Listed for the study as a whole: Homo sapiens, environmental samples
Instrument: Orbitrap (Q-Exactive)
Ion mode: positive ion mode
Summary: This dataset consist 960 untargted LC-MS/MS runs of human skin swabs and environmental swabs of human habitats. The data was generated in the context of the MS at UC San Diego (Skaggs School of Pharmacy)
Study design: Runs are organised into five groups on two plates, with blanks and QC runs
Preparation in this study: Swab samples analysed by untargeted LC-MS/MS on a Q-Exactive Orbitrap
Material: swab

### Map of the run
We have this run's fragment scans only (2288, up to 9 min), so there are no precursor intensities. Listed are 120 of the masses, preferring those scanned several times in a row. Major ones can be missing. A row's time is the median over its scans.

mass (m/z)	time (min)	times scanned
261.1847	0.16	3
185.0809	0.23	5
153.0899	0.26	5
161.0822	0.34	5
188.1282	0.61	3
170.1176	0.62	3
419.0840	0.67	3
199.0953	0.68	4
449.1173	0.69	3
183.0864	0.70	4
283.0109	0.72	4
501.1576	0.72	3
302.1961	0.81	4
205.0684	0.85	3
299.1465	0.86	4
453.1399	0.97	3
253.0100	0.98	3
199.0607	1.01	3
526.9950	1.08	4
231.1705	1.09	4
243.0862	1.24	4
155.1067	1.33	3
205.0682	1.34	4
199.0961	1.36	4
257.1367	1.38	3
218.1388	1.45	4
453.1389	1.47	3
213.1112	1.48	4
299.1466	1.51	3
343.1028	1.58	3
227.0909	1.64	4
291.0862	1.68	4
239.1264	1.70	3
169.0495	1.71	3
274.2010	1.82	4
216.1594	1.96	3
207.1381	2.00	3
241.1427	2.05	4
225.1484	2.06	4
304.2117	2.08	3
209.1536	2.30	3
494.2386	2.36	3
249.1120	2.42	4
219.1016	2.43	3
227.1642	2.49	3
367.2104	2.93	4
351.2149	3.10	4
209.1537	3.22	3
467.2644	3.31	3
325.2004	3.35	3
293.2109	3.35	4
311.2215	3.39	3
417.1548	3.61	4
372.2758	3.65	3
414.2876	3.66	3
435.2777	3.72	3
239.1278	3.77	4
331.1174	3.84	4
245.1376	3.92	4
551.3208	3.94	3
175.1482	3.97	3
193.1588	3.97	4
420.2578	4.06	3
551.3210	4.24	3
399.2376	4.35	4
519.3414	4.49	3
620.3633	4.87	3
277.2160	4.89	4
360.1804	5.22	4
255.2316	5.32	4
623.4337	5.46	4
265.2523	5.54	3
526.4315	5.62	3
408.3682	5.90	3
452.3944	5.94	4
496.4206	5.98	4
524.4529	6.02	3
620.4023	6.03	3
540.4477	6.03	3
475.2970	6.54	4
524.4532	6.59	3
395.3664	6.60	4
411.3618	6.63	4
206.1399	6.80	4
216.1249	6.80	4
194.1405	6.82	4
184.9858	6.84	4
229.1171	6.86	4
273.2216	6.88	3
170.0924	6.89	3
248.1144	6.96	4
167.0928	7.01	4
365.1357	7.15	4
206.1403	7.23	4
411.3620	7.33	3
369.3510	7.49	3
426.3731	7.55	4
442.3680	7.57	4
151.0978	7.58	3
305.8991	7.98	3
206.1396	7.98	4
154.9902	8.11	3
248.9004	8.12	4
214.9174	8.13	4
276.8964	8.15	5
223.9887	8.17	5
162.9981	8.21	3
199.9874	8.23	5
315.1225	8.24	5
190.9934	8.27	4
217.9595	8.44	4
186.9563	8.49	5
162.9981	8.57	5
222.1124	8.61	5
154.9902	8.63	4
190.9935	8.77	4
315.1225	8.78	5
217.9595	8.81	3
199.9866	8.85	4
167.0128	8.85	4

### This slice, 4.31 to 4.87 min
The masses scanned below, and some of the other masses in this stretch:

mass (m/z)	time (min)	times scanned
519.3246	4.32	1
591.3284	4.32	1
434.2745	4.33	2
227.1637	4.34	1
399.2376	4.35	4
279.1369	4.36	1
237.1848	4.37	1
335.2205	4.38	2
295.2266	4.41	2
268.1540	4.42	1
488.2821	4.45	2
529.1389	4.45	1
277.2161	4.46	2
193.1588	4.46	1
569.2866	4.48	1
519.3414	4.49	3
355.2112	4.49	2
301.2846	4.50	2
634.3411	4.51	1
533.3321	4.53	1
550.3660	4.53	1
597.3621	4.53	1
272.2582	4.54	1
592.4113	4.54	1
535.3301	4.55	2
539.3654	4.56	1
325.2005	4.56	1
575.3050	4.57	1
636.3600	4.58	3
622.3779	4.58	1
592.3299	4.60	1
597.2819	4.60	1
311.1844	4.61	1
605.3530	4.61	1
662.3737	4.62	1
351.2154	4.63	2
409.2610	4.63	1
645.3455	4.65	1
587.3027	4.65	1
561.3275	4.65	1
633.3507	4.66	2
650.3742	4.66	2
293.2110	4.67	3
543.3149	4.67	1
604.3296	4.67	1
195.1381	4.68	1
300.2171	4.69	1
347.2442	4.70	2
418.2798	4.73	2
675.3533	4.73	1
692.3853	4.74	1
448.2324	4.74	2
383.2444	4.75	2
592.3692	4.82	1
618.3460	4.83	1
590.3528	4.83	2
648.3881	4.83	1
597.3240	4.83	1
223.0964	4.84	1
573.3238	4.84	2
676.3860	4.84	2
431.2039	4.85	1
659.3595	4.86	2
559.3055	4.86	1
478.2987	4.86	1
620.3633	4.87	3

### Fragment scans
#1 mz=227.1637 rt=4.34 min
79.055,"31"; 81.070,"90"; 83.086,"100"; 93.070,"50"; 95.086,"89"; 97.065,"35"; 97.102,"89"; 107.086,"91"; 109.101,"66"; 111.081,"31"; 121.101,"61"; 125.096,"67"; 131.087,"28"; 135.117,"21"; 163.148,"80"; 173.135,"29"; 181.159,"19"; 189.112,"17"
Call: Level 2: Brassylic acid | C13H24O4 | [M+H-H2O]+ | C(CCCCCCCCCC(=O)O)CC(=O)O In shorthand, FA 13:1;O2. The spectrum does not place double bonds or branches.
Assigned peaks: 79.055 = C6H7+; 81.070 = C6H9+; 83.086 = C6H11+; 93.070 = C7H9+; 95.086 = C7H11+; 97.065 = C6H9O+; 97.102 = C7H13+; 107.086 = C8H11+; 109.101 = C8H13+; 111.081 = C7H11O+; 135.117 = C10H15+ (loss of C3H8O3); 163.148 = C12H19+ (loss of CH2O2 + H2O); 181.159 = C12H21O+ (loss of CH2O2)

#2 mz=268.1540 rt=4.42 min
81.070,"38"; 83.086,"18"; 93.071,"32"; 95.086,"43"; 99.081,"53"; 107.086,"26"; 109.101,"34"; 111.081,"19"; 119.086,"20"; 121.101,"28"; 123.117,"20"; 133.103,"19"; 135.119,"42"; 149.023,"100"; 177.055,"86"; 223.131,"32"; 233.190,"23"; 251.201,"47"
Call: Likely formula C14H18O4 ([M+NH4]+, ion C14H22NO4+). Some main peaks are unassigned, so the spectrum may be mixed.

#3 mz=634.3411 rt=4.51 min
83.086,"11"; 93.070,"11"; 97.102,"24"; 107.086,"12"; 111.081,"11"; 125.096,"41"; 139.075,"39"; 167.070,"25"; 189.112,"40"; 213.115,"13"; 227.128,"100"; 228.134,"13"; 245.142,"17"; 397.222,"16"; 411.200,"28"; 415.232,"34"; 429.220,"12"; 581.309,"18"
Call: Ion formula probably C30H52NO13+.
Assigned peaks: 83.086 = C6H11+; 93.070 = C7H9+; 97.102 = C7H13+; 107.086 = C8H11+; 111.081 = C7H11O+; 139.075 = C8H11O2+; 167.070 = C9H11O3+; 189.112 = C9H17O4+; 213.115 = C14H15NO+•; 227.128 = C12H19O4+; 245.142 = C15H19NO2+•; 397.222 = C21H33O7+; 415.232 = C21H35O8+

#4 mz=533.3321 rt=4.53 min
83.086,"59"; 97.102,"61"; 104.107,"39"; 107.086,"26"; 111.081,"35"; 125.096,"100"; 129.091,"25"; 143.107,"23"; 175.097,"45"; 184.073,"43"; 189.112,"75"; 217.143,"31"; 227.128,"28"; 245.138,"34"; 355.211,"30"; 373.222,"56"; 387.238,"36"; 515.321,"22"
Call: Losses from the precursor: H2O to 515.321. Fragments with one fitting formula: 129.091 C7H13O2+, 111.081 C7H11O+, 107.086 C8H11+, 104.107 C5H14NO+, 97.102 C7H13+, 83.086 C6H11+. Commonly read as 104.107 (choline), though other structures fit. Formula: undetermined. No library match.

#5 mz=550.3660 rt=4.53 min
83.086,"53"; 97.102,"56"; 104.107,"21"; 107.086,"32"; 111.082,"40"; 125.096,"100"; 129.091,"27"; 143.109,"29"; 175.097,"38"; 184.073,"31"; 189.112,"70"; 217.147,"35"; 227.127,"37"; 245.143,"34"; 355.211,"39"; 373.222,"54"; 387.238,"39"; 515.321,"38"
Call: Fragments with one fitting formula: 129.091 C7H13O2+, 107.086 C8H11+, 104.107 C5H14NO+, 97.102 C7H13+, 83.086 C6H11+. Commonly read as 104.107 (choline), though other structures fit. Formula: undetermined. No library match.

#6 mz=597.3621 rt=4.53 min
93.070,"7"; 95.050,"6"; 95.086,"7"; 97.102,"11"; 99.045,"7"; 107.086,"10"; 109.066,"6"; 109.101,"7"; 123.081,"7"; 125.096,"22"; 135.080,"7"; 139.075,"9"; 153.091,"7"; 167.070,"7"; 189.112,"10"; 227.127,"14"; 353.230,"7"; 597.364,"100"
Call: Ion formula probably C32H53O10+. This ion alone may not settle the call.
Assigned peaks: 93.070 = C7H9+; 95.050 = C6H7O+; 95.086 = C7H11+; 97.102 = C7H13+; 99.045 = C5H7O2+; 107.086 = C8H11+; 109.066 = C7H9O+; 109.101 = C8H13+; 135.080 = C9H11O+; 139.075 = C8H11O2+; 153.091 = C9H13O2+; 167.070 = C9H11O3+; 189.112 = C9H17O4+; 227.127 = C12H19O4+; 597.364 = C32H53O10+ precursor

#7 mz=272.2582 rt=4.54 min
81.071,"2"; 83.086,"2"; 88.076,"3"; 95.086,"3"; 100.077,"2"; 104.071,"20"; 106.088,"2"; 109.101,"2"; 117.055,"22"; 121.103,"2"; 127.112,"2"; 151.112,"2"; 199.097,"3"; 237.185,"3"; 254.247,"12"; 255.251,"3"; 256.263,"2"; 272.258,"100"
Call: The ion is C16H34NO2+. A better scan would help confirm this.
Assigned peaks: 83.086 = C6H11+; 88.076 = C4H10NO+; 95.086 = C7H11+; 104.071 = C4H10NO2+; 109.101 = C8H13+; 127.112 = C8H15O+; 254.247 = C16H32NO+ (loss of H2O); 272.258 = C16H34NO2+ precursor

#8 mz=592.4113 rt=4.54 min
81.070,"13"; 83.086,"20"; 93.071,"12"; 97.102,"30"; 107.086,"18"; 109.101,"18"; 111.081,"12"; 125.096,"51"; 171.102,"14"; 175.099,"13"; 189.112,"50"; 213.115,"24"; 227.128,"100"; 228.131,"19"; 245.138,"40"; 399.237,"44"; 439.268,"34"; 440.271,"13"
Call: Fragments with one fitting formula: 171.102 C9H15O3+, 111.081 C7H11O+, 109.101 C8H13+, 107.086 C8H11+, 97.102 C7H13+, 83.086 C6H11+, 81.070 C6H9+. Formula: undetermined. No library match.

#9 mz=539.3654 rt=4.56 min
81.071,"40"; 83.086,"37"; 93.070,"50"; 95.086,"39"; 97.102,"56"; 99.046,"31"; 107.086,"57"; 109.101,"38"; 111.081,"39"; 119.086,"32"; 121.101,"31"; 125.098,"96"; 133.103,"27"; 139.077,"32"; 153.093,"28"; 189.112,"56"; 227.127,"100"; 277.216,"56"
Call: Fragments with one fitting formula: 119.086 C9H11+, 111.081 C7H11O+, 109.101 C8H13+, 107.086 C8H11+, 97.102 C7H13+, 95.086 C7H11+, 93.070 C7H9+, 83.086 C6H11+, 81.071 C6H9+. Formula: undetermined. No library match.

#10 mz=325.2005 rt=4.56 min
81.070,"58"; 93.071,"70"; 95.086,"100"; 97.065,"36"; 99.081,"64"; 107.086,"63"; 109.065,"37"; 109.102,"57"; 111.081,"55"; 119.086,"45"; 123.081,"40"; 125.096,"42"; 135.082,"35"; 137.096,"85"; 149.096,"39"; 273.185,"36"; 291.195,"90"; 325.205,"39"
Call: A weak lead: FA 18:4;O3, C18H28O5, [M+H]+.
Assigned peaks: 81.070 = C6H9+; 95.086 = C7H11+; 97.065 = C6H9O+; 99.081 = C6H11O+; 107.086 = C8H11+; 109.065 = C7H9O+; 109.102 = C8H13+; 111.081 = C7H11O+; 119.086 = C9H11+; 137.096 = C9H13O+; 149.096 = C10H13O+; 325.205 = C18H29O5+ precursor

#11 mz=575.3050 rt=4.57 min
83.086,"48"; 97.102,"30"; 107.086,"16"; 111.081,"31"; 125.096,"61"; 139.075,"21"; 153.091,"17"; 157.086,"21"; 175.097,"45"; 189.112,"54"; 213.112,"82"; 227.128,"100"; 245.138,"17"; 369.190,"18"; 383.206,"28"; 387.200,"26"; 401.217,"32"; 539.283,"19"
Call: Ion formula probably C28H47O12+.
Assigned peaks: 83.086 = C6H11+; 97.102 = C7H13+; 107.086 = C8H11+; 111.081 = C7H11O+; 139.075 = C8H11O2+; 153.091 = C9H13O2+; 157.086 = C8H13O3+; 175.097 = C8H15O4+; 189.112 = C9H17O4+; 213.112 = C11H17O4+; 227.128 = C12H19O4+; 245.138 = C12H21O5+; 369.190 = C19H29O7+; 383.206 = C20H31O7+; 387.200 = C19H31O8+; 401.217 = C20H33O8+; 539.283 = C28H43O10+ (loss of 2 H2O)

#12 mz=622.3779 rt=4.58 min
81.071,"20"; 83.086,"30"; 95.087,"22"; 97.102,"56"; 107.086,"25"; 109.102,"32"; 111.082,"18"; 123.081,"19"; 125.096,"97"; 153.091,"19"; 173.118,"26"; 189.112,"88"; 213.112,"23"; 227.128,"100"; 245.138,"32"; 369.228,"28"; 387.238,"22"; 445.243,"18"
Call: Likely formula C30H52O12 ([M+NH4]+, ion C30H56NO12+). A better scan would help confirm this.
Assigned peaks: 83.086 = C6H11+; 97.102 = C7H13+; 107.086 = C8H11+; 109.102 = C8H13+; 153.091 = C9H13O2+; 173.118 = C9H17O3+; 189.112 = C9H17O4+; 213.112 = C11H17O4+; 227.128 = C12H19O4+; 245.138 = C12H21O5+; 369.228 = C20H33O6+; 387.238 = C20H35O7+; 445.243 = C22H37O9+

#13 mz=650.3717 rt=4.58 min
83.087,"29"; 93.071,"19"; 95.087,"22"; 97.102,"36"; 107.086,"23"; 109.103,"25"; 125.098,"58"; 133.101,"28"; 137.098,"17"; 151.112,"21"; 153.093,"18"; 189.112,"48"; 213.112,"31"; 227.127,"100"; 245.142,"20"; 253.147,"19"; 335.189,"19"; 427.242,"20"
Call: Ion formula probably C31H56NO13+. A better scan would help confirm this.
Assigned peaks: 97.102 = C7H13+; 107.086 = C8H11+; 133.101 = C10H13+; 151.112 = C10H15O+; 189.112 = C9H17O4+; 213.112 = C11H17O4+; 227.127 = C12H19O4+; 245.142 = C15H19NO2+•; 253.147 = C17H19NO+•; 335.189 = C22H25NO2+•

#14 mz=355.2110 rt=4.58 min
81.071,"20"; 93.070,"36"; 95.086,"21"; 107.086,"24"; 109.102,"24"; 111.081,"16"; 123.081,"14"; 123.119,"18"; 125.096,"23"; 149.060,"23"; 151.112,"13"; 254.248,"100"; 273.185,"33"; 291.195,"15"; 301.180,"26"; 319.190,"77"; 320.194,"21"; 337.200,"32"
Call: Losses from the precursor: H2O to 337.200, 2 H2O to 319.190, 3 H2O to 301.180, CH2O2 + H2O to 291.195. Fragments with one fitting formula: 151.112 C10H15O+, 111.081 C7H11O+, 109.102 C8H13+, 107.086 C8H11+, 95.086 C7H11+, 93.070 C7H9+, 81.071 C6H9+. Formula: undetermined. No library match.

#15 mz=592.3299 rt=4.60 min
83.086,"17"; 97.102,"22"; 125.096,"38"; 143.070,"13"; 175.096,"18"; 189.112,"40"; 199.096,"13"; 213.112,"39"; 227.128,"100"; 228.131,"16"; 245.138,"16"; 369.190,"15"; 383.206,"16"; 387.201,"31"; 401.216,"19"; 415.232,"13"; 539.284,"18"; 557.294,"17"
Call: Ion formula probably C28H50NO12+.
Assigned peaks: 83.086 = C6H11+; 97.102 = C7H13+; 143.070 = C7H11O3+; 175.096 = C8H15O4+; 189.112 = C9H17O4+; 199.096 = C10H15O4+; 213.112 = C11H17O4+; 227.128 = C12H19O4+; 245.138 = C12H21O5+; 369.190 = C19H29O7+; 383.206 = C20H31O7+; 387.201 = C19H31O8+; 401.216 = C20H33O8+; 415.232 = C21H35O8+; 539.284 = C28H43O10+ (loss of 2 H2O + NH3); 557.294 = C28H45O11+ (loss of H2O + NH3)

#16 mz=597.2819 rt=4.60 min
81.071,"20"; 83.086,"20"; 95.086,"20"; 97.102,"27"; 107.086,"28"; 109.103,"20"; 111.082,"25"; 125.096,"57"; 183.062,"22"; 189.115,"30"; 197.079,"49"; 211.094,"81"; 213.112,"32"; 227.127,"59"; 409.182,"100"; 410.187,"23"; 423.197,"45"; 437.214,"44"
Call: Fragments with one fitting formula: 107.086 C8H11+, 97.102 C7H13+, 95.086 C7H11+, 83.086 C6H11+, 81.071 C6H9+. Formula: undetermined. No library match.

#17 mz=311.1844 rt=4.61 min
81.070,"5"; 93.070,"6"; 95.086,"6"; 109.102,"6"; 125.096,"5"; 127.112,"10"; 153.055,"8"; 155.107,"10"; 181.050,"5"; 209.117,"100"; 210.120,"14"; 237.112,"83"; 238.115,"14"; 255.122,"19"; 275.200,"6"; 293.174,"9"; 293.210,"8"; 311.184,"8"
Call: Likely formula C17H26O5 ([M+H]+, ion C17H27O5+).
Assigned peaks: 81.070 = C6H9+; 93.070 = C7H9+; 95.086 = C7H11+; 109.102 = C8H13+; 127.112 = C8H15O+; 153.055 = C8H9O3+; 155.107 = C9H15O2+; 181.050 = C9H9O4+; 209.117 = C12H17O3+; 237.112 = C13H17O4+ (loss of C4H10O); 255.122 = C13H19O5+ (loss of C4H8); 293.174 = C17H25O4+ (loss of H2O); 311.184 = C17H27O5+ precursor

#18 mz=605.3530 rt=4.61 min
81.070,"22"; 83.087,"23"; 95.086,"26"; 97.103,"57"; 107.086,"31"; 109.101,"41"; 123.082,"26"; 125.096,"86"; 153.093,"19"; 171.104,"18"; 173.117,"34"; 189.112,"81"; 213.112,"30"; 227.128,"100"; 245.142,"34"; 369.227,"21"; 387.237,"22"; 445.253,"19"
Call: Comes out with scan 12, and together they fit one molecule, C30H52O12, as [M+NH4]+ there and [M+H]+ here. So this ion is probably C30H53O12+.
Assigned peaks: 81.070 = C6H9+; 95.086 = C7H11+; 107.086 = C8H11+; 109.101 = C8H13+; 173.117 = C9H17O3+; 189.112 = C9H17O4+; 213.112 = C11H17O4+; 227.128 = C12H19O4+; 369.227 = C20H33O6+; 387.237 = C20H35O7+

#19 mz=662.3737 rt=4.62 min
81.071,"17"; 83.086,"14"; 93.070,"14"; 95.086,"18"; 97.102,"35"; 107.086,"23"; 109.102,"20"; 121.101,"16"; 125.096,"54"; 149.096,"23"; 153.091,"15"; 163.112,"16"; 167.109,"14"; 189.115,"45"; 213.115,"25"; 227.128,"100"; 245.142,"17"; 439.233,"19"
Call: Ion formula probably C32H56NO13+. A better scan would help confirm this.
Assigned peaks: 81.071 = C6H9+; 83.086 = C6H11+; 93.070 = C7H9+; 95.086 = C7H11+; 97.102 = C7H13+; 107.086 = C8H11+; 109.102 = C8H13+; 149.096 = C10H13O+; 153.091 = C9H13O2+; 163.112 = C11H15O+; 189.115 = C12H15NO+•; 213.115 = C14H15NO+•; 227.128 = C12H19O4+; 245.142 = C15H19NO2+•; 439.233 = C23H35O8+

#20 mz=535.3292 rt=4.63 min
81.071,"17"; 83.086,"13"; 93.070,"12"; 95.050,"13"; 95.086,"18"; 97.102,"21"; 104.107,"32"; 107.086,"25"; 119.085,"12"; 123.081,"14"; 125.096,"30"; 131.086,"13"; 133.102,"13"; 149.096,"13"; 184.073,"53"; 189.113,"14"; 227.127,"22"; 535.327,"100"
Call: Fragments with one fitting formula: 133.102 C10H13+, 131.086 C10H11+, 119.085 C9H11+, 107.086 C8H11+, 104.107 C5H14NO+, 97.102 C7H13+, 95.086 C7H11+, 93.070 C7H9+, 83.086 C6H11+, 81.071 C6H9+. Commonly read as 104.107 (choline), though other structures fit. Formula: undetermined. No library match.

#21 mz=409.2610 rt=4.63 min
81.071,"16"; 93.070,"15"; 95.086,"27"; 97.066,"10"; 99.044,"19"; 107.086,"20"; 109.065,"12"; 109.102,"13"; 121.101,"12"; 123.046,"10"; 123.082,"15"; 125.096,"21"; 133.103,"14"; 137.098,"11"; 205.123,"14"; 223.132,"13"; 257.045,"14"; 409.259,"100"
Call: Fragments with one fitting formula: 109.102 C8H13+, 109.065 C7H9O+, 107.086 C8H11+, 99.044 C5H7O2+, 95.086 C7H11+, 93.070 C7H9+. Formula: undetermined. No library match.

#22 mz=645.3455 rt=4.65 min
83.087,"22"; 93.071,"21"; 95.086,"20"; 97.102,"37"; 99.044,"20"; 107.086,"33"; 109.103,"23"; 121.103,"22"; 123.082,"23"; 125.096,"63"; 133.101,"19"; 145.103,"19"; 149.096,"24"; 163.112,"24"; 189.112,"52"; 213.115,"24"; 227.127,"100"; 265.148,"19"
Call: Fragments with one fitting formula: 149.096 C10H13O+, 133.101 C10H13+, 107.086 C8H11+, 99.044 C5H7O2+, 97.102 C7H13+, 95.086 C7H11+, 93.071 C7H9+. Formula: undetermined. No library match.

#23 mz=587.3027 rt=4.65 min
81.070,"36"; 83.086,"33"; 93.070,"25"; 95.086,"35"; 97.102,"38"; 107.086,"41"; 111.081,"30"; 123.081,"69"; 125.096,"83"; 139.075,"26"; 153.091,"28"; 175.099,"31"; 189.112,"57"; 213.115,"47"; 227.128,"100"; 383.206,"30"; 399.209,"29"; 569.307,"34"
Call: Ion formula probably C29H47O12+. A better scan would help confirm this.
Assigned peaks: 81.070 = C6H9+; 83.086 = C6H11+; 93.070 = C7H9+; 95.086 = C7H11+; 97.102 = C7H13+; 107.086 = C8H11+; 111.081 = C7H11O+; 139.075 = C8H11O2+; 153.091 = C9H13O2+; 189.112 = C9H17O4+; 227.128 = C12H19O4+; 383.206 = C20H31O7+

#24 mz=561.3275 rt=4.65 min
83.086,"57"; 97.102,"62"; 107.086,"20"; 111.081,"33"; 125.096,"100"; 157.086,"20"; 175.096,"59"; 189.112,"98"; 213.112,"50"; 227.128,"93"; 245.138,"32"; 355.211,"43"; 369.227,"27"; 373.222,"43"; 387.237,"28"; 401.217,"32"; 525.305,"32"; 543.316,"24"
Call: Ion formula probably C28H49O11+.
Assigned peaks: 83.086 = C6H11+; 97.102 = C7H13+; 107.086 = C8H11+; 111.081 = C7H11O+; 157.086 = C8H13O3+; 175.096 = C8H15O4+; 189.112 = C9H17O4+; 213.112 = C11H17O4+; 227.128 = C12H19O4+; 245.138 = C12H21O5+; 355.211 = C19H31O6+; 369.227 = C20H33O6+; 373.222 = C19H33O7+; 387.237 = C20H35O7+; 401.217 = C20H33O8+; 525.305 = C28H45O9+ (loss of 2 H2O); 543.316 = C28H47O10+ (loss of H2O)

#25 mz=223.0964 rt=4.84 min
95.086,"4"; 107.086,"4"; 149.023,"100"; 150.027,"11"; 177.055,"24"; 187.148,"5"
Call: [M+H]+ of C12H14O4, probably Diethyl phthalate, CCOC(=O)c1ccccc1C(=O)OCC.
Assigned peaks: 95.086 = C7H11+; 107.086 = C8H11+; 149.023 = C8H5O3+ (loss of C4H10O); 177.055 = C10H9O3+ (loss of C2H6O)
Ranked candidates for C12H14O4 [M+H]+: Diethyl phthalate, CCOC(=O)c1ccccc1C(=O)OCC (0.82); something else (0.18)

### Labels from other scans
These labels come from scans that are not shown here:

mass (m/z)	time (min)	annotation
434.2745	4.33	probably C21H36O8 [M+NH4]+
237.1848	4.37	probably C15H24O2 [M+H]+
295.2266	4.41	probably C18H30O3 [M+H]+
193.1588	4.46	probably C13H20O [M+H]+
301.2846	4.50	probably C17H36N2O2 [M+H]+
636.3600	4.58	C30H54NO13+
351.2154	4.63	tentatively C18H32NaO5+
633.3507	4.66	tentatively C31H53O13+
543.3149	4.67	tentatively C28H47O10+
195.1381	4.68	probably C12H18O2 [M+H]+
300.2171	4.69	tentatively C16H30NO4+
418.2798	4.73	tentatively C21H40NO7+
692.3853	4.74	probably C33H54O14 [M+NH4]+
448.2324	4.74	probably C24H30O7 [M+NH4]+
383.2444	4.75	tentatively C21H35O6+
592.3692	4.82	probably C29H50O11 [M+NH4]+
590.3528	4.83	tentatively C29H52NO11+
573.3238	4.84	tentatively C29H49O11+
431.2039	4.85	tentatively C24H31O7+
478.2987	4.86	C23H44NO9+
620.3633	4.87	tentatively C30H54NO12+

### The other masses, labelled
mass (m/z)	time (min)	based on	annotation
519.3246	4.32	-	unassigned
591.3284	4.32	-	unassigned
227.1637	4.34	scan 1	putatively Brassylic acid or an isomer, C13H24O4 [M+H-H2O]+, usually a lab contaminant
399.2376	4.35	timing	probably [M+H-H2O]+ of the molecule that gives 434.2745 (C21H36O8)
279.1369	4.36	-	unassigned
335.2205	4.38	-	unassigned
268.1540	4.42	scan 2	probably C14H18O4 [M+NH4]+ (the spectrum may be mixed)
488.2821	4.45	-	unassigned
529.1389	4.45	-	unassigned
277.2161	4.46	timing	probably [M+H-H2O]+ of the molecule that gives 295.2266 (C18H30O3)
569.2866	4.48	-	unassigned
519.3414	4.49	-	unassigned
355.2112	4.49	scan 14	unassigned
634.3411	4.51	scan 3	tentatively C30H52NO13+
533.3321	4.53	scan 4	unassigned
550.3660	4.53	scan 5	unassigned
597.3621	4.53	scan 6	tentatively C32H53O10+
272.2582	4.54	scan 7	probably C16H34NO2+
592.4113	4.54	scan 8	unassigned
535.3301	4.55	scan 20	unassigned
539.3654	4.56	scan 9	unassigned
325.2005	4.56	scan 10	tentatively FA 18:4;O3, C18H28O5 [M+H]+
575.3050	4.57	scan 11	tentatively C28H47O12+
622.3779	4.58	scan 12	probably C30H52O12 [M+NH4]+
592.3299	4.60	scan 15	tentatively C28H50NO12+
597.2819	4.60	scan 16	unassigned
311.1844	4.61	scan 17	probably C17H26O5 [M+H]+
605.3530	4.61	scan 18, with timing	probably [M+H]+ of the molecule that gives 622.3779 (C30H52O12)
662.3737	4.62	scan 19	tentatively C32H56NO13+
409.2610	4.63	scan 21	unassigned
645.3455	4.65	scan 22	unassigned
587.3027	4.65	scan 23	tentatively C29H47O12+
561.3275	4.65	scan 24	tentatively C28H49O11+
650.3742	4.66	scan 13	tentatively C31H56NO13+
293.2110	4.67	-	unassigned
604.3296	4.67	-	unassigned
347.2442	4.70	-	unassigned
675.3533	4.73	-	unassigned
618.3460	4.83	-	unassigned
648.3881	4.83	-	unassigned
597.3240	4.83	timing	probably [M+Na]+ of the molecule that gives 592.3692 (C29H50O11)
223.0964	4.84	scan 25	likely Diethyl phthalate, C12H14O4 [M+H]+, usually a lab contaminant
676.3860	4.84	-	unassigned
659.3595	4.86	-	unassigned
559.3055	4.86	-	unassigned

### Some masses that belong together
- At 4.33 min, 2 masses probably come from one molecule, C21H36O8: 434.2745 [M+NH4]+ and 399.2376 [M+H-H2O]+.
- At 4.41 min, 2 masses probably come from one molecule, C18H30O3: 295.2266 [M+H]+ and 277.2161 [M+H-H2O]+.
- At 4.58 min, 2 masses probably come from one molecule, C30H52O12: 622.3779 [M+NH4]+ and 605.3530 [M+H]+.
- At 4.82 min, 2 masses probably come from one molecule, C29H50O11: 592.3692 [M+NH4]+ and 597.3240 [M+Na]+.